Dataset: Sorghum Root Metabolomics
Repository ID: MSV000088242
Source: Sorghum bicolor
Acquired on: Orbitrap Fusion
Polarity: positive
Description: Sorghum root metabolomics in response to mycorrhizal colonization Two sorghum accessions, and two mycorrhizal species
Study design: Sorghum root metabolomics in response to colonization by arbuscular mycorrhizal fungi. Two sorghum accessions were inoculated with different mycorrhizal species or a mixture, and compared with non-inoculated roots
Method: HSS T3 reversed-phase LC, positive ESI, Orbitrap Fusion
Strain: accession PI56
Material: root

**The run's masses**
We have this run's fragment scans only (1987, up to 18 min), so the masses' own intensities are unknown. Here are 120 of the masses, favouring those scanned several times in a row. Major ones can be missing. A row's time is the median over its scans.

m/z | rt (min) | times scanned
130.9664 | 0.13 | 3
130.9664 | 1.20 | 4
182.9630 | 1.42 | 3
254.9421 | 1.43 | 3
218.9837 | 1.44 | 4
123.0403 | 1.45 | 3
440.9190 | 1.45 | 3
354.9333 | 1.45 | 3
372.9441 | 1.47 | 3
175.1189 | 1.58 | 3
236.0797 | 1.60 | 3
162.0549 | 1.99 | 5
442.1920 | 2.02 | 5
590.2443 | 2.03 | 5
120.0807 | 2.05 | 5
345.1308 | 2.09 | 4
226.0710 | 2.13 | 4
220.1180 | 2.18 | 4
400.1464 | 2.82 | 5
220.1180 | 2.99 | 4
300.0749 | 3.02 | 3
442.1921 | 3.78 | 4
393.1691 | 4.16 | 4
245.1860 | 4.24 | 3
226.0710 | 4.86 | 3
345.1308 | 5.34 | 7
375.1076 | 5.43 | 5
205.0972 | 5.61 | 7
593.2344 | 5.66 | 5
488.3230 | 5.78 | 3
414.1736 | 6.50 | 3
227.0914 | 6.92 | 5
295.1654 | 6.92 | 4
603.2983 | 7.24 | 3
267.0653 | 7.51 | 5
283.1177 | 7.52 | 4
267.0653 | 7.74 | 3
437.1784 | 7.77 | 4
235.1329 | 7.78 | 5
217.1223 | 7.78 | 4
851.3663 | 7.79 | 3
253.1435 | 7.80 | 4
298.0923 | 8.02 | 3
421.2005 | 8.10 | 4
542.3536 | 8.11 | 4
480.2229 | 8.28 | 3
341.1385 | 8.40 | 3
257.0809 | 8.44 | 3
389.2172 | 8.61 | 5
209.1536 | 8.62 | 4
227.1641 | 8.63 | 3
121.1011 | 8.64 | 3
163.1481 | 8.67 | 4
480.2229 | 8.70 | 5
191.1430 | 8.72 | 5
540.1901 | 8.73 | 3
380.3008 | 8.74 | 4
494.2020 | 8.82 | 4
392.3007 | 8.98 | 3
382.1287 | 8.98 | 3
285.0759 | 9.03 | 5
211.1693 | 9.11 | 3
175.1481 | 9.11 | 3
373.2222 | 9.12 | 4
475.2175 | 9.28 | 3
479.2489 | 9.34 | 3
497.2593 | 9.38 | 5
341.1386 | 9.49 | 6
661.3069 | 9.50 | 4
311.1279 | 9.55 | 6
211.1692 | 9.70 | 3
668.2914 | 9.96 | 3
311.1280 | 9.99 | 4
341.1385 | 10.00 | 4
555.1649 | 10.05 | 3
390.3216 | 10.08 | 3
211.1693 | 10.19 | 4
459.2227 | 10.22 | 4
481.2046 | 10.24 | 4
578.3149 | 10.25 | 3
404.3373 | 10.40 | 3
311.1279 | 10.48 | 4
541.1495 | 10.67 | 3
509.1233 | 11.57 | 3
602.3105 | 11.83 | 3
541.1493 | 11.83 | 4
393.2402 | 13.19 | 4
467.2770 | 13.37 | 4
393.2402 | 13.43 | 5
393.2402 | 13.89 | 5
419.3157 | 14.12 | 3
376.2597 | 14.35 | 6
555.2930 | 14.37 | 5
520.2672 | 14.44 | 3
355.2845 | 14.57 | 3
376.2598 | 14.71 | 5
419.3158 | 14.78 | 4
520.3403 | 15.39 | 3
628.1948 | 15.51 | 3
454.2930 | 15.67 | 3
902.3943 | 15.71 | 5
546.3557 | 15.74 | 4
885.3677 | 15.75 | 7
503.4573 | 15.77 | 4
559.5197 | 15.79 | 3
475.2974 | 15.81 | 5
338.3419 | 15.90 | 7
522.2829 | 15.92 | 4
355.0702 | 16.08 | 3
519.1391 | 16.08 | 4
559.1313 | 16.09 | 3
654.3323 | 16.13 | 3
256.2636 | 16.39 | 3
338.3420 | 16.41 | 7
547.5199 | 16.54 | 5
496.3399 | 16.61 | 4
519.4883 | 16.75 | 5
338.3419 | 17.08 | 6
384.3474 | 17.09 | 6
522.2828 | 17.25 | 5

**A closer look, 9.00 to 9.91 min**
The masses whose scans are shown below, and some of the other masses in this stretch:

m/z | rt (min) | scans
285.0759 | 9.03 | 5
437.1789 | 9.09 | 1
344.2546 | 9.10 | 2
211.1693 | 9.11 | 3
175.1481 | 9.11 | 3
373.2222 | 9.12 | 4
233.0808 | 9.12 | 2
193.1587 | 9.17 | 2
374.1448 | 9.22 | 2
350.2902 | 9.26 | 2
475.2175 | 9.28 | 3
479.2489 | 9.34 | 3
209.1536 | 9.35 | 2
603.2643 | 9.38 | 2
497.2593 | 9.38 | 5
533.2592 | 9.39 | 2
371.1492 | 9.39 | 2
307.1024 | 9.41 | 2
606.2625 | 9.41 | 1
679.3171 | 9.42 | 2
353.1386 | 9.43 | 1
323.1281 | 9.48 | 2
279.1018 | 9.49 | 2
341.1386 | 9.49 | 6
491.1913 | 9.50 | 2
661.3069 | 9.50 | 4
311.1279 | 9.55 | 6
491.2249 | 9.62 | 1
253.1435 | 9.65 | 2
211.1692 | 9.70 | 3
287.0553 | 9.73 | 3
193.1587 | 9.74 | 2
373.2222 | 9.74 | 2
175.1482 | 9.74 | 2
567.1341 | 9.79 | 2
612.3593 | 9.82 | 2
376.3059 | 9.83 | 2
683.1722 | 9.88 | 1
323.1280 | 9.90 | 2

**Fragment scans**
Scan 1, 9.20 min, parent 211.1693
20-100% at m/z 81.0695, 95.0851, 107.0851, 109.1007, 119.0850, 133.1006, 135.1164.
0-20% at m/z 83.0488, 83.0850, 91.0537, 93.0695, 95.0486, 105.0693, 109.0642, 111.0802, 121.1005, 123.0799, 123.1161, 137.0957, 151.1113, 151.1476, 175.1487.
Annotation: Ion formula C13H23O2+; adduct and structure open. Confidence 1.00.
Peak formulas, by exact mass:
81.0695 C6H9+ loss of C7H14O2
83.0488 C5H7O+ loss of C8H16O
83.0850 C6H11+ loss of C7H12O2
91.0537 C7H7+
93.0695 C7H9+ loss of C6H14O2
95.0486 C6H7O+ loss of C7H16O
95.0851 C7H11+ loss of C6H12O2
105.0693 C8H9+
107.0851 C8H11+ loss of C5H12O2
109.0642 C7H9O+ loss of C6H14O
109.1007 C8H13+ loss of C5H10O2
111.0802 C7H11O+ loss of C6H12O
121.1005 C9H13+ loss of C4H10O2
123.0799 C8H11O+ loss of C5H12O
123.1161 C9H15+ loss of C4H8O2
133.1006 C10H13+
135.1164 C10H15+ loss of C3H8O2
137.0957 C9H13O+ loss of C4H10O
151.1113 C10H15O+ loss of C3H8O
151.1476 C11H19+ loss of C2H4O2

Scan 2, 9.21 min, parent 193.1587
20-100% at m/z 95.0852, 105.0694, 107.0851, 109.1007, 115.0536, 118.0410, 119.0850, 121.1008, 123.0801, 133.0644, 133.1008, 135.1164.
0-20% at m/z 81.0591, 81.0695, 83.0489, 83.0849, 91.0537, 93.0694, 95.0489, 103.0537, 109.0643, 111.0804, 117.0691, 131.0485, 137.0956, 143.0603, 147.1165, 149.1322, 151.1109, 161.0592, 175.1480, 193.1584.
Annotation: Ion formula C13H21O+; adduct and structure open. Confidence 1.00.
Peak formulas, by exact mass:
81.0695 C6H9+ loss of C7H12O
83.0489 C5H7O+ loss of C8H14
83.0849 C6H11+ loss of C7H10O
91.0537 C7H7+ loss of C6H14O
93.0694 C7H9+ loss of C6H12O
95.0489 C6H7O+ loss of C7H14
95.0852 C7H11+ loss of C6H10O
103.0537 C8H7+
105.0694 C8H9+ loss of C5H12O
107.0851 C8H11+ loss of C5H10O
109.0643 C7H9O+ loss of C6H12
109.1007 C8H13+ loss of C5H8O
111.0804 C7H11O+ loss of C6H10
119.0850 C9H11+ loss of C4H10O
121.1008 C9H13+ loss of C4H8O
123.0801 C8H11O+ loss of C5H10
133.1008 C10H13+ loss of C3H8O
135.1164 C10H15+ loss of C3H6O
137.0956 C9H13O+ loss of C4H8
147.1165 C11H15+ loss of C2H6O
149.1322 C11H17+ loss of C2H4O
151.1109 C10H15O+ loss of C3H6
175.1480 C13H19+ loss of H2O
193.1584 C13H21O+ precursor
Structure candidates for C13H20O [M+H]+, most likely first:
pseudoionone, CC(=O)C=CC=C(C)CCC=C(C)C 0.07
Ionone, CC(=O)C=CC1C(C)=CCCC1(C)C 0.04
none of these 0.89

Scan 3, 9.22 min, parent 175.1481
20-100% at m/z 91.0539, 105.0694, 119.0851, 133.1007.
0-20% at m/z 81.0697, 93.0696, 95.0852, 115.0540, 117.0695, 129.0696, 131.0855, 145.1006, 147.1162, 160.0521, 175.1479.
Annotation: Ion formula C13H19+; adduct and structure open. Confidence 1.00.
Peak formulas, by exact mass:
81.0697 C6H9+ loss of C7H10
91.0539 C7H7+ loss of C6H12
93.0696 C7H9+ loss of C6H10
95.0852 C7H11+ loss of C6H8
105.0694 C8H9+ loss of C5H10
117.0695 C9H9+ loss of C4H10
119.0851 C9H11+ loss of C4H8
131.0855 C10H11+ loss of C3H8
133.1007 C10H13+ loss of C3H6
145.1006 C11H13+ loss of C2H6
147.1162 C11H15+ loss of C2H4
175.1479 C13H19+ precursor

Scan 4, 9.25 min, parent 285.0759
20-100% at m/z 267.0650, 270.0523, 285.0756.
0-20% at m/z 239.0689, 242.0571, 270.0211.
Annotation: C16H13O5+; most likely C16H12O5 as [M+H]+. No structure assigned. Confidence 0.98.
Peak formulas, by exact mass:
239.0689 C15H11O3+ loss of CH2O2
242.0571 C14H10O4+•
267.0650 C16H11O4+ loss of H2O
270.0523 C15H10O5+•
285.0756 C16H13O5+ precursor

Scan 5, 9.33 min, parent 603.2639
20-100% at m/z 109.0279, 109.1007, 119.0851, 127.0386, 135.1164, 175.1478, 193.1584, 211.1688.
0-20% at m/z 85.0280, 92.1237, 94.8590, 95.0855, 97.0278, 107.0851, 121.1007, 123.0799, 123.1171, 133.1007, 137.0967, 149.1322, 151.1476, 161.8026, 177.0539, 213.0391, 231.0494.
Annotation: Ion formula C28H43O14+; adduct and structure open. Confidence 0.95.
Peak formulas, by exact mass:
85.0280 C4H5O2+
95.0855 C7H11+
97.0278 C5H5O2+
107.0851 C8H11+
109.0279 C6H5O2+
109.1007 C8H13+
119.0851 C9H11+
121.1007 C9H13+
123.0799 C8H11O+
123.1171 C9H15+
127.0386 C6H7O3+
133.1007 C10H13+
135.1164 C10H15+
137.0967 C9H13O+
149.1322 C11H17+
151.1476 C11H19+
175.1478 C13H19+
177.0539 C10H9O3+
193.1584 C13H21O+
211.1688 C13H23O2+
213.0391 C9H9O6+
231.0494 C9H11O7+

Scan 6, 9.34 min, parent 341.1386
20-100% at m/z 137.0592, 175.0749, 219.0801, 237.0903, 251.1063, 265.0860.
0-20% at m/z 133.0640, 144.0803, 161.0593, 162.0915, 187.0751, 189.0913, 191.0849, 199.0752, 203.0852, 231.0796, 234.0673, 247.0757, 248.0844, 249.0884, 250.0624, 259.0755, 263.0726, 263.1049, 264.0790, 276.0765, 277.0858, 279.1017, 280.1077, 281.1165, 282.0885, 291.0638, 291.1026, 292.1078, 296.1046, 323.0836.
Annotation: Ion formula C20H21O5+; adduct and structure open. Confidence 1.00.
Peak formulas, by exact mass:
133.0640 C9H9O+
137.0592 C8H9O2+
161.0593 C10H9O2+ loss of C10H12O3
175.0749 C11H11O2+ loss of C9H10O3
187.0751 C12H11O2+ loss of C8H10O3
189.0913 C12H13O2+ loss of C8H8O3
191.0849 C15H11+ loss of C5H10O5
199.0752 C13H11O2+ loss of C7H10O3
203.0852 C16H11+ loss of C4H10O5
219.0801 C16H11O+ loss of C4H10O4
231.0796 C17H11O+
237.0903 C16H13O2+ loss of C4H8O3
250.0624 C16H10O3+•
251.1063 C17H15O2+ loss of C3H6O3
259.0755 C18H11O2+
263.1049 C18H15O2+ loss of C2H6O3
265.0860 C17H13O3+ loss of C3H8O2
277.0858 C18H13O3+
281.1165 C18H17O3+ loss of C2H4O2
Structure candidates for C20H22O6 [M+H-H2O]+, most likely first:
Dehydrodiconiferyl alcohol, COc1cc(C2Oc3c(OC)cc(C=CCO)cc3C2CO)ccc1O 0.09
COc1cc(C2Oc3cc(C=CCO)cc(OC)c3C2CO)ccc1O 0.03
none of these 0.88

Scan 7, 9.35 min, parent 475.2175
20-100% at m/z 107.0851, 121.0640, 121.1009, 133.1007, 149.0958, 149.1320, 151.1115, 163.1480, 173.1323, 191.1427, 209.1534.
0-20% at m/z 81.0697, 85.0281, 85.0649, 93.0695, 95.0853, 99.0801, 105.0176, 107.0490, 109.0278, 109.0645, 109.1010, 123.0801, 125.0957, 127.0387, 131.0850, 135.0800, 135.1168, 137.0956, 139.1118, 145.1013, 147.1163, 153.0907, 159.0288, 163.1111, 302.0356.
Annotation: C22H35O11+; most likely C22H34O11 as [M+H]+. No structure assigned. Confidence 0.85.
Peak formulas, by exact mass:
81.0697 C6H9+
85.0281 C4H5O2+
85.0649 C5H9O+
93.0695 C7H9+
95.0853 C7H11+
99.0801 C6H11O+
105.0176 C3H5O4+
107.0490 C7H7O+
107.0851 C8H11+
109.0278 C6H5O2+
109.0645 C7H9O+
109.1010 C8H13+
121.0640 C8H9O+
121.1009 C9H13+
123.0801 C8H11O+
125.0957 C8H13O+
127.0387 C6H7O3+
131.0850 C10H11+
133.1007 C10H13+
135.0800 C9H11O+
135.1168 C10H15+
137.0956 C9H13O+
139.1118 C9H15O+
145.1013 C11H13+
147.1163 C11H15+
149.0958 C10H13O+
149.1320 C11H17+
151.1115 C10H15O+
153.0907 C9H13O2+
159.0288 C6H7O5+
163.1111 C11H15O+
163.1480 C12H19+
173.1323 C13H17+
191.1427 C13H19O+
209.1534 C13H21O2+

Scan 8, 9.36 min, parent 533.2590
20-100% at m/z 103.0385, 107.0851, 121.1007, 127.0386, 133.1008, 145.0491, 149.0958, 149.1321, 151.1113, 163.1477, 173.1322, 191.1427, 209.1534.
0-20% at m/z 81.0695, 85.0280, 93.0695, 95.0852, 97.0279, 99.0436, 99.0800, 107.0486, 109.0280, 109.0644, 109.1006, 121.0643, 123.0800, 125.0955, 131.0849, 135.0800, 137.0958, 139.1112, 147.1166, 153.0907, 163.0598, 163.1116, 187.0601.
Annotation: Ion formula C25H41O12+; adduct and structure open. Confidence 1.00.
Peak formulas, by exact mass:
81.0695 C6H9+
85.0280 C4H5O2+
93.0695 C7H9+
95.0852 C7H11+
97.0279 C5H5O2+
99.0436 C5H7O2+
99.0800 C6H11O+
103.0385 C4H7O3+
107.0486 C7H7O+
107.0851 C8H11+
109.0280 C6H5O2+
109.0644 C7H9O+
109.1006 C8H13+
121.0643 C8H9O+
121.1007 C9H13+
123.0800 C8H11O+
125.0955 C8H13O+
127.0386 C6H7O3+
131.0849 C10H11+
133.1008 C10H13+
135.0800 C9H11O+
137.0958 C9H13O+
139.1112 C9H15O+
145.0491 C6H9O4+
147.1166 C11H15+
149.0958 C10H13O+
149.1321 C11H17+
151.1113 C10H15O+
153.0907 C9H13O2+
163.0598 C6H11O5+
163.1116 C11H15O+
163.1477 C12H19+
173.1322 C13H17+
187.0601 C8H11O5+
191.1427 C13H19O+
209.1534 C13H21O2+

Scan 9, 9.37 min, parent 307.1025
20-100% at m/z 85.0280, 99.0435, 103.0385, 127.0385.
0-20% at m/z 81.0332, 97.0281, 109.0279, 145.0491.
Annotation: Ion formula C12H19O9+; adduct and structure open. Confidence 1.00.
Peak formulas, by exact mass:
81.0332 C5H5O+
85.0280 C4H5O2+
97.0281 C5H5O2+
99.0435 C5H7O2+
103.0385 C4H7O3+
109.0279 C6H5O2+ loss of C6H14O7
127.0385 C6H7O3+ loss of C6H12O6
145.0491 C6H9O4+ loss of C6H10O5

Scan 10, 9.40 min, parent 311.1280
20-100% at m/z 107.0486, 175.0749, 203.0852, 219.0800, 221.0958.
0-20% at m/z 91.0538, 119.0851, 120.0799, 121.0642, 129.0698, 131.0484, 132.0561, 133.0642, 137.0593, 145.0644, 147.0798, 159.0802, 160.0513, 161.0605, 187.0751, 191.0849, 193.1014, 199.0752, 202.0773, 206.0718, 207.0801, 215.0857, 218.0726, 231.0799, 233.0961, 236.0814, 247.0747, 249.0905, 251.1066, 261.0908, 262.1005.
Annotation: Ion formula C19H19O4+; adduct and structure open. Confidence 0.99.
Peak formulas, by exact mass:
91.0538 C7H7+
107.0486 C7H7O+
119.0851 C9H11+ loss of C10H8O4
121.0642 C8H9O+ loss of C11H10O3
129.0698 C10H9+ loss of C9H10O4
131.0484 C9H7O+ loss of C10H12O3
133.0642 C9H9O+ loss of C10H10O3
137.0593 C8H9O2+ loss of C11H10O2
145.0644 C10H9O+ loss of C9H10O3
147.0798 C10H11O+ loss of C9H8O3
159.0802 C11H11O+ loss of C8H8O3
175.0749 C11H11O2+ loss of C8H8O2
187.0751 C12H11O2+ loss of C7H8O2
191.0849 C15H11+ loss of C4H8O4
193.1014 C15H13+ loss of C4H6O4
199.0752 C13H11O2+ loss of C6H8O2
203.0852 C16H11+ loss of C3H8O4
207.0801 C15H11O+ loss of C4H8O3
215.0857 C17H11+
219.0800 C16H11O+ loss of C3H8O3
221.0958 C16H13O+ loss of C3H6O3
231.0799 C17H11O+
233.0961 C17H13O+ loss of C2H6O3
247.0747 C17H11O2+
249.0905 C17H13O2+ loss of C2H6O2
251.1066 C17H15O2+ loss of C2H4O2
261.0908 C18H13O2+

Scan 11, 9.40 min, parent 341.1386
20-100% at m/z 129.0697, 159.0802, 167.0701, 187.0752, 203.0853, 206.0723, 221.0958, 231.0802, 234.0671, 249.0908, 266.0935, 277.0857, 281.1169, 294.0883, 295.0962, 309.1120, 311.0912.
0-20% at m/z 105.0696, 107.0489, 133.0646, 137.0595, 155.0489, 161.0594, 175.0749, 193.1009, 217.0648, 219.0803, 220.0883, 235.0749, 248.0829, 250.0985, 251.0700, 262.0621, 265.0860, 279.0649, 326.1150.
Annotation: Ion formula C20H21O5+; adduct and structure open. Confidence 0.99.
Peak formulas, by exact mass:
105.0696 C8H9+
107.0489 C7H7O+
129.0697 C10H9+
133.0646 C9H9O+
137.0595 C8H9O2+
155.0489 C11H7O+ loss of C9H14O4
159.0802 C11H11O+ loss of C9H10O4
161.0594 C10H9O2+ loss of C10H12O3
167.0701 C9H11O3+ loss of C11H10O2
175.0749 C11H11O2+ loss of C9H10O3
187.0752 C12H11O2+ loss of C8H10O3
193.1009 C15H13+ loss of C5H8O5
203.0853 C16H11+ loss of C4H10O5
206.0723 C15H10O+•
219.0803 C16H11O+ loss of C4H10O4
220.0883 C16H12O+•
221.0958 C16H13O+ loss of C4H8O4
231.0802 C17H11O+
234.0671 C16H10O2+•
235.0749 C16H11O2+ loss of C4H10O3
248.0829 C17H12O2+•
249.0908 C17H13O2+ loss of C3H8O3
250.0985 C17H14O2+•
251.0700 C16H11O3+ loss of C4H10O2
262.0621 C17H10O3+•
265.0860 C17H13O3+ loss of C3H8O2
266.0935 C17H14O3+•
277.0857 C18H13O3+
279.0649 C17H11O4+
281.1169 C18H17O3+ loss of C2H4O2
294.0883 C18H14O4+•
295.0962 C18H15O4+ loss of C2H6O
309.1120 C19H17O4+ loss of CH4O
311.0912 C18H15O5+ loss of C2H6

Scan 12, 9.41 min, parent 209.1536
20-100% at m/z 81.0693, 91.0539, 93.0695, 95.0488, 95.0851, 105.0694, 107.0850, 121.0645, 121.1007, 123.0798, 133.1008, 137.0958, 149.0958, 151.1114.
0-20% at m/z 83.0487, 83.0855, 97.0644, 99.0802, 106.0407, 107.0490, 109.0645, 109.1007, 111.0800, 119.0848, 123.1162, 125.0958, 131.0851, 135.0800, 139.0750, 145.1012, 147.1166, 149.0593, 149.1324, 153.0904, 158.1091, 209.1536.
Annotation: Ion formula C13H21O2+; adduct and structure open. Possibly formed in the source. Confidence 1.00.
Peak formulas, by exact mass:
81.0693 C6H9+ loss of C7H12O2
83.0487 C5H7O+ loss of C8H14O
83.0855 C6H11+ loss of C7H10O2
91.0539 C7H7+ loss of C6H14O2
93.0695 C7H9+ loss of C6H12O2
95.0488 C6H7O+ loss of C7H14O
95.0851 C7H11+ loss of C6H10O2
97.0644 C6H9O+ loss of C7H12O
99.0802 C6H11O+ loss of C7H10O
105.0694 C8H9+ loss of C5H12O2
106.0407 C7H6O+•
107.0490 C7H7O+ loss of C6H14O
107.0850 C8H11+ loss of C5H10O2
109.0645 C7H9O+ loss of C6H12O
109.1007 C8H13+ loss of C5H8O2
111.0800 C7H11O+ loss of C6H10O
119.0848 C9H11+ loss of C4H10O2
121.0645 C8H9O+ loss of C5H12O
121.1007 C9H13+ loss of C4H8O2
123.0798 C8H11O+ loss of C5H10O
123.1162 C9H15+ loss of C4H6O2
125.0958 C8H13O+ loss of C5H8O
131.0851 C10H11+
133.1008 C10H13+ loss of C3H8O2
135.0800 C9H11O+ loss of C4H10O
137.0958 C9H13O+ loss of C4H8O
139.0750 C8H11O2+ loss of C5H10
145.1012 C11H13+
147.1166 C11H15+ loss of C2H6O2
149.0958 C10H13O+ loss of C3H8O
149.1324 C11H17+ loss of C2H4O2
151.1114 C10H15O+ loss of C3H6O
153.0904 C9H13O2+ loss of C4H8
209.1536 C13H21O2+ precursor

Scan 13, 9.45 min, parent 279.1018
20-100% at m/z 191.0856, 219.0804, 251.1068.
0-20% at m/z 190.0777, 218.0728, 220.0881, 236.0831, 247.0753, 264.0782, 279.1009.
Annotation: Ion formula C18H15O3+; adduct and structure open. Confidence 1.00.
Peak formulas, by exact mass:
190.0777 C15H10+•
191.0856 C15H11+ loss of C3H4O3
218.0728 C16H10O+•
219.0804 C16H11O+ loss of C2H4O2
236.0831 C16H12O2+•
247.0753 C17H11O2+ loss of CH4O
251.1068 C17H15O2+ loss of CO
279.1009 C18H15O3+ precursor

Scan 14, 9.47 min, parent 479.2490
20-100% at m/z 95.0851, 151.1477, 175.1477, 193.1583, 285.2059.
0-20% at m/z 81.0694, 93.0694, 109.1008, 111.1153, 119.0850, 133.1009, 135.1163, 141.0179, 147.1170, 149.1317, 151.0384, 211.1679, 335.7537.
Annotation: Best ion formula, uncertain: C22H39O11+. Another ion of the same compound would help confirm this. Confidence 0.87.
Peak formulas, by exact mass:
81.0694 C6H9+
93.0694 C7H9+
95.0851 C7H11+
109.1008 C8H13+
119.0850 C9H11+
133.1009 C10H13+
135.1163 C10H15+
141.0179 C6H5O4+
147.1170 C11H15+
149.1317 C11H17+
151.0384 C8H7O3+
151.1477 C11H19+
175.1477 C13H19+
193.1583 C13H21O+
211.1679 C13H23O2+
285.2059 C16H29O4+ loss of C6H10O7

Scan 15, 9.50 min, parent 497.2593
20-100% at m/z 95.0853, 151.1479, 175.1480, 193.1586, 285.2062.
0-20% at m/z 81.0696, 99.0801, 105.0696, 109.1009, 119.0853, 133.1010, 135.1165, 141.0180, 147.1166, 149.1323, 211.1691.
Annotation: C22H41O12+; most likely C22H40O12 as [M+H]+. No structure assigned. Confidence 0.89. Class: Fatty Acyls.
Peak formulas, by exact mass:
81.0696 C6H9+
95.0853 C7H11+
99.0801 C6H11O+
105.0696 C8H9+
109.1009 C8H13+
119.0853 C9H11+
133.1010 C10H13+
135.1165 C10H15+
141.0180 C6H5O4+
147.1166 C11H15+
149.1323 C11H17+
151.1479 C11H19+
175.1480 C13H19+
193.1586 C13H21O+
211.1691 C13H23O2+

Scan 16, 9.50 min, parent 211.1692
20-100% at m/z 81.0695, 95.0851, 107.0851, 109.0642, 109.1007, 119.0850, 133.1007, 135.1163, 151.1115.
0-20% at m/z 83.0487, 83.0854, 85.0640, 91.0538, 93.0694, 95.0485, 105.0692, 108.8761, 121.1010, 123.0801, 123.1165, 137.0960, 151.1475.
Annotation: Ion formula C13H23O2+; adduct and structure open. Confidence 1.00.
Peak formulas, by exact mass:
81.0695 C6H9+ loss of C7H14O2
83.0487 C5H7O+ loss of C8H16O
83.0854 C6H11+ loss of C7H12O2
85.0640 C5H9O+ loss of C8H14O
91.0538 C7H7+
93.0694 C7H9+ loss of C6H14O2
95.0485 C6H7O+ loss of C7H16O
95.0851 C7H11+ loss of C6H12O2
105.0692 C8H9+
107.0851 C8H11+ loss of C5H12O2
109.0642 C7H9O+ loss of C6H14O
109.1007 C8H13+ loss of C5H10O2
121.1010 C9H13+ loss of C4H10O2
123.0801 C8H11O+ loss of C5H12O
123.1165 C9H15+ loss of C4H8O2
133.1007 C10H13+
135.1163 C10H15+ loss of C3H8O2
137.0960 C9H13O+ loss of C4H10O
151.1115 C10H15O+ loss of C3H8O
151.1475 C11H19+ loss of C2H4O2

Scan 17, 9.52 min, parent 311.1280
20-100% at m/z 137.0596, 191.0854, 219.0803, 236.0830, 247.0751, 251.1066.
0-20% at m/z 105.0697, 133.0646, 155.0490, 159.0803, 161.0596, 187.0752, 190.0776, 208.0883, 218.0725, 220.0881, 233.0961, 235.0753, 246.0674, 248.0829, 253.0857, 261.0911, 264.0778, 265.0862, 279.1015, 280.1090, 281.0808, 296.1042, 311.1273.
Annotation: Ion formula C19H19O4+; adduct and structure open. Confidence 1.00.
Peak formulas, by exact mass:
105.0697 C8H9+
133.0646 C9H9O+ loss of C10H10O3
137.0596 C8H9O2+ loss of C11H10O2
155.0490 C11H7O+ loss of C8H12O3
159.0803 C11H11O+ loss of C8H8O3
161.0596 C10H9O2+ loss of C9H10O2
187.0752 C12H11O2+ loss of C7H8O2
191.0854 C15H11+ loss of C4H8O4
218.0725 C16H10O+•
219.0803 C16H11O+ loss of C3H8O3
233.0961 C17H13O+ loss of C2H6O3
235.0753 C16H11O2+ loss of C3H8O2
236.0830 C16H12O2+•
247.0751 C17H11O2+
251.1066 C17H15O2+ loss of C2H4O2
253.0857 C16H13O3+ loss of C3H6O
261.0911 C18H13O2+
264.0778 C17H12O3+•
279.1015 C18H15O3+ loss of CH4O
281.0808 C17H13O4+ loss of C2H6
296.1042 C18H16O4+•
311.1273 C19H19O4+ precursor

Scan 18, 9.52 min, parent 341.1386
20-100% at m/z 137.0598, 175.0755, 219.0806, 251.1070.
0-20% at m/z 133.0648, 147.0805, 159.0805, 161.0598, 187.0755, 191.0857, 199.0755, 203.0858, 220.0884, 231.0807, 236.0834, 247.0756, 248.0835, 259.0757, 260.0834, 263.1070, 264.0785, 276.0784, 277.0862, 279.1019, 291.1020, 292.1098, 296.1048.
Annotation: Ion formula C20H21O5+; adduct and structure open. Confidence 1.00.
Peak formulas, by exact mass:
133.0648 C9H9O+
137.0598 C8H9O2+
147.0805 C10H11O+ loss of C10H10O4
159.0805 C11H11O+ loss of C9H10O4
161.0598 C10H9O2+ loss of C10H12O3
175.0755 C11H11O2+ loss of C9H10O3
187.0755 C12H11O2+ loss of C8H10O3
191.0857 C15H11+ loss of C5H10O5
199.0755 C13H11O2+ loss of C7H10O3
203.0858 C16H11+ loss of C4H10O5
219.0806 C16H11O+ loss of C4H10O4
231.0807 C17H11O+
Structure candidates for C20H22O6 [M+H-H2O]+, most likely first:
Dehydrodiconiferyl alcohol, COc1cc(C2Oc3c(OC)cc(C=CCO)cc3C2CO)ccc1O 0.10
COc1cc(C2Oc3cc(C=CCO)cc(OC)c3C2CO)ccc1O 0.03
none of these 0.87

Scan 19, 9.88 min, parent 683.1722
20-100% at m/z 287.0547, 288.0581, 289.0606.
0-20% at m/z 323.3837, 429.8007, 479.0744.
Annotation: Best ion formula, uncertain: C30H33O18+. The selected precursor is its M+2 isotope peak.

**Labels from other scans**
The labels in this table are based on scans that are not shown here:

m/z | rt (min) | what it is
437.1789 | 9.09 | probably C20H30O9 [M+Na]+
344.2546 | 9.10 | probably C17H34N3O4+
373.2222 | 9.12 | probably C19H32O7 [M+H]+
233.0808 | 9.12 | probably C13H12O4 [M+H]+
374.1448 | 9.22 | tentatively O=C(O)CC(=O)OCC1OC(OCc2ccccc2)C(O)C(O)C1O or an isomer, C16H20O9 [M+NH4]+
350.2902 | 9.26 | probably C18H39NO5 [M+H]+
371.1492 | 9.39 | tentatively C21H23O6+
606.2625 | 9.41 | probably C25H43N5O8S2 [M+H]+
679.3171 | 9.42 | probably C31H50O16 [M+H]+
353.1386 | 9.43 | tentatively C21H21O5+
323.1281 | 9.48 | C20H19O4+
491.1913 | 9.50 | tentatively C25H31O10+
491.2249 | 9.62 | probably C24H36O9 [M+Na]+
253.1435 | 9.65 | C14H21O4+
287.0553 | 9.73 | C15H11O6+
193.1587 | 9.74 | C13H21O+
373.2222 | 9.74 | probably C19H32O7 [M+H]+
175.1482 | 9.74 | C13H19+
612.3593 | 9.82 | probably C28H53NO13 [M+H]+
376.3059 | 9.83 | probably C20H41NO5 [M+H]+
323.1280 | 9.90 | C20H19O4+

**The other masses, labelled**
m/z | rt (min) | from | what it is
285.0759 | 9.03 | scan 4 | probably C16H12O5 [M+H]+
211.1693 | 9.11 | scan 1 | C13H23O2+
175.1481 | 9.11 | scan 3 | C13H19+
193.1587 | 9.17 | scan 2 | C13H21O+
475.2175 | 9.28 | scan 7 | probably C22H34O11 [M+H]+
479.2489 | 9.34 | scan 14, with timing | probably [M+H-H2O]+ of the molecule that gives 497.2593 (C22H40O12)
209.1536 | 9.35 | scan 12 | C13H21O2+
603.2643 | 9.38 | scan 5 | C28H43O14+
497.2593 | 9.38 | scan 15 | probably C22H40O12 [M+H]+
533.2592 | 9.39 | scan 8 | C25H41O12+
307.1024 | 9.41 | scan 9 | C12H19O9+
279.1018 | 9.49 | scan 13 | C18H15O3+
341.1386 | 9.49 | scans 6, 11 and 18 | C20H21O5+
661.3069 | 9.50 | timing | probably [M+H-H2O]+ of the molecule that gives 679.3171 (C31H50O16)
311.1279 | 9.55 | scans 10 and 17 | C19H19O4+
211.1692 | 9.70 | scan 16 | C13H23O2+
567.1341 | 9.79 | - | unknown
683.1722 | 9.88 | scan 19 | perhaps an isotope peak of C30H33O18+

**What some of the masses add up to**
- At 9.38 min, 2 masses probably come from one molecule, C22H40O12: 497.2593 [M+H]+ and 479.2489 [M+H-H2O]+.
- At 9.42 min, 2 masses probably come from one molecule, C31H50O16: 679.3171 [M+H]+ and 661.3069 [M+H-H2O]+.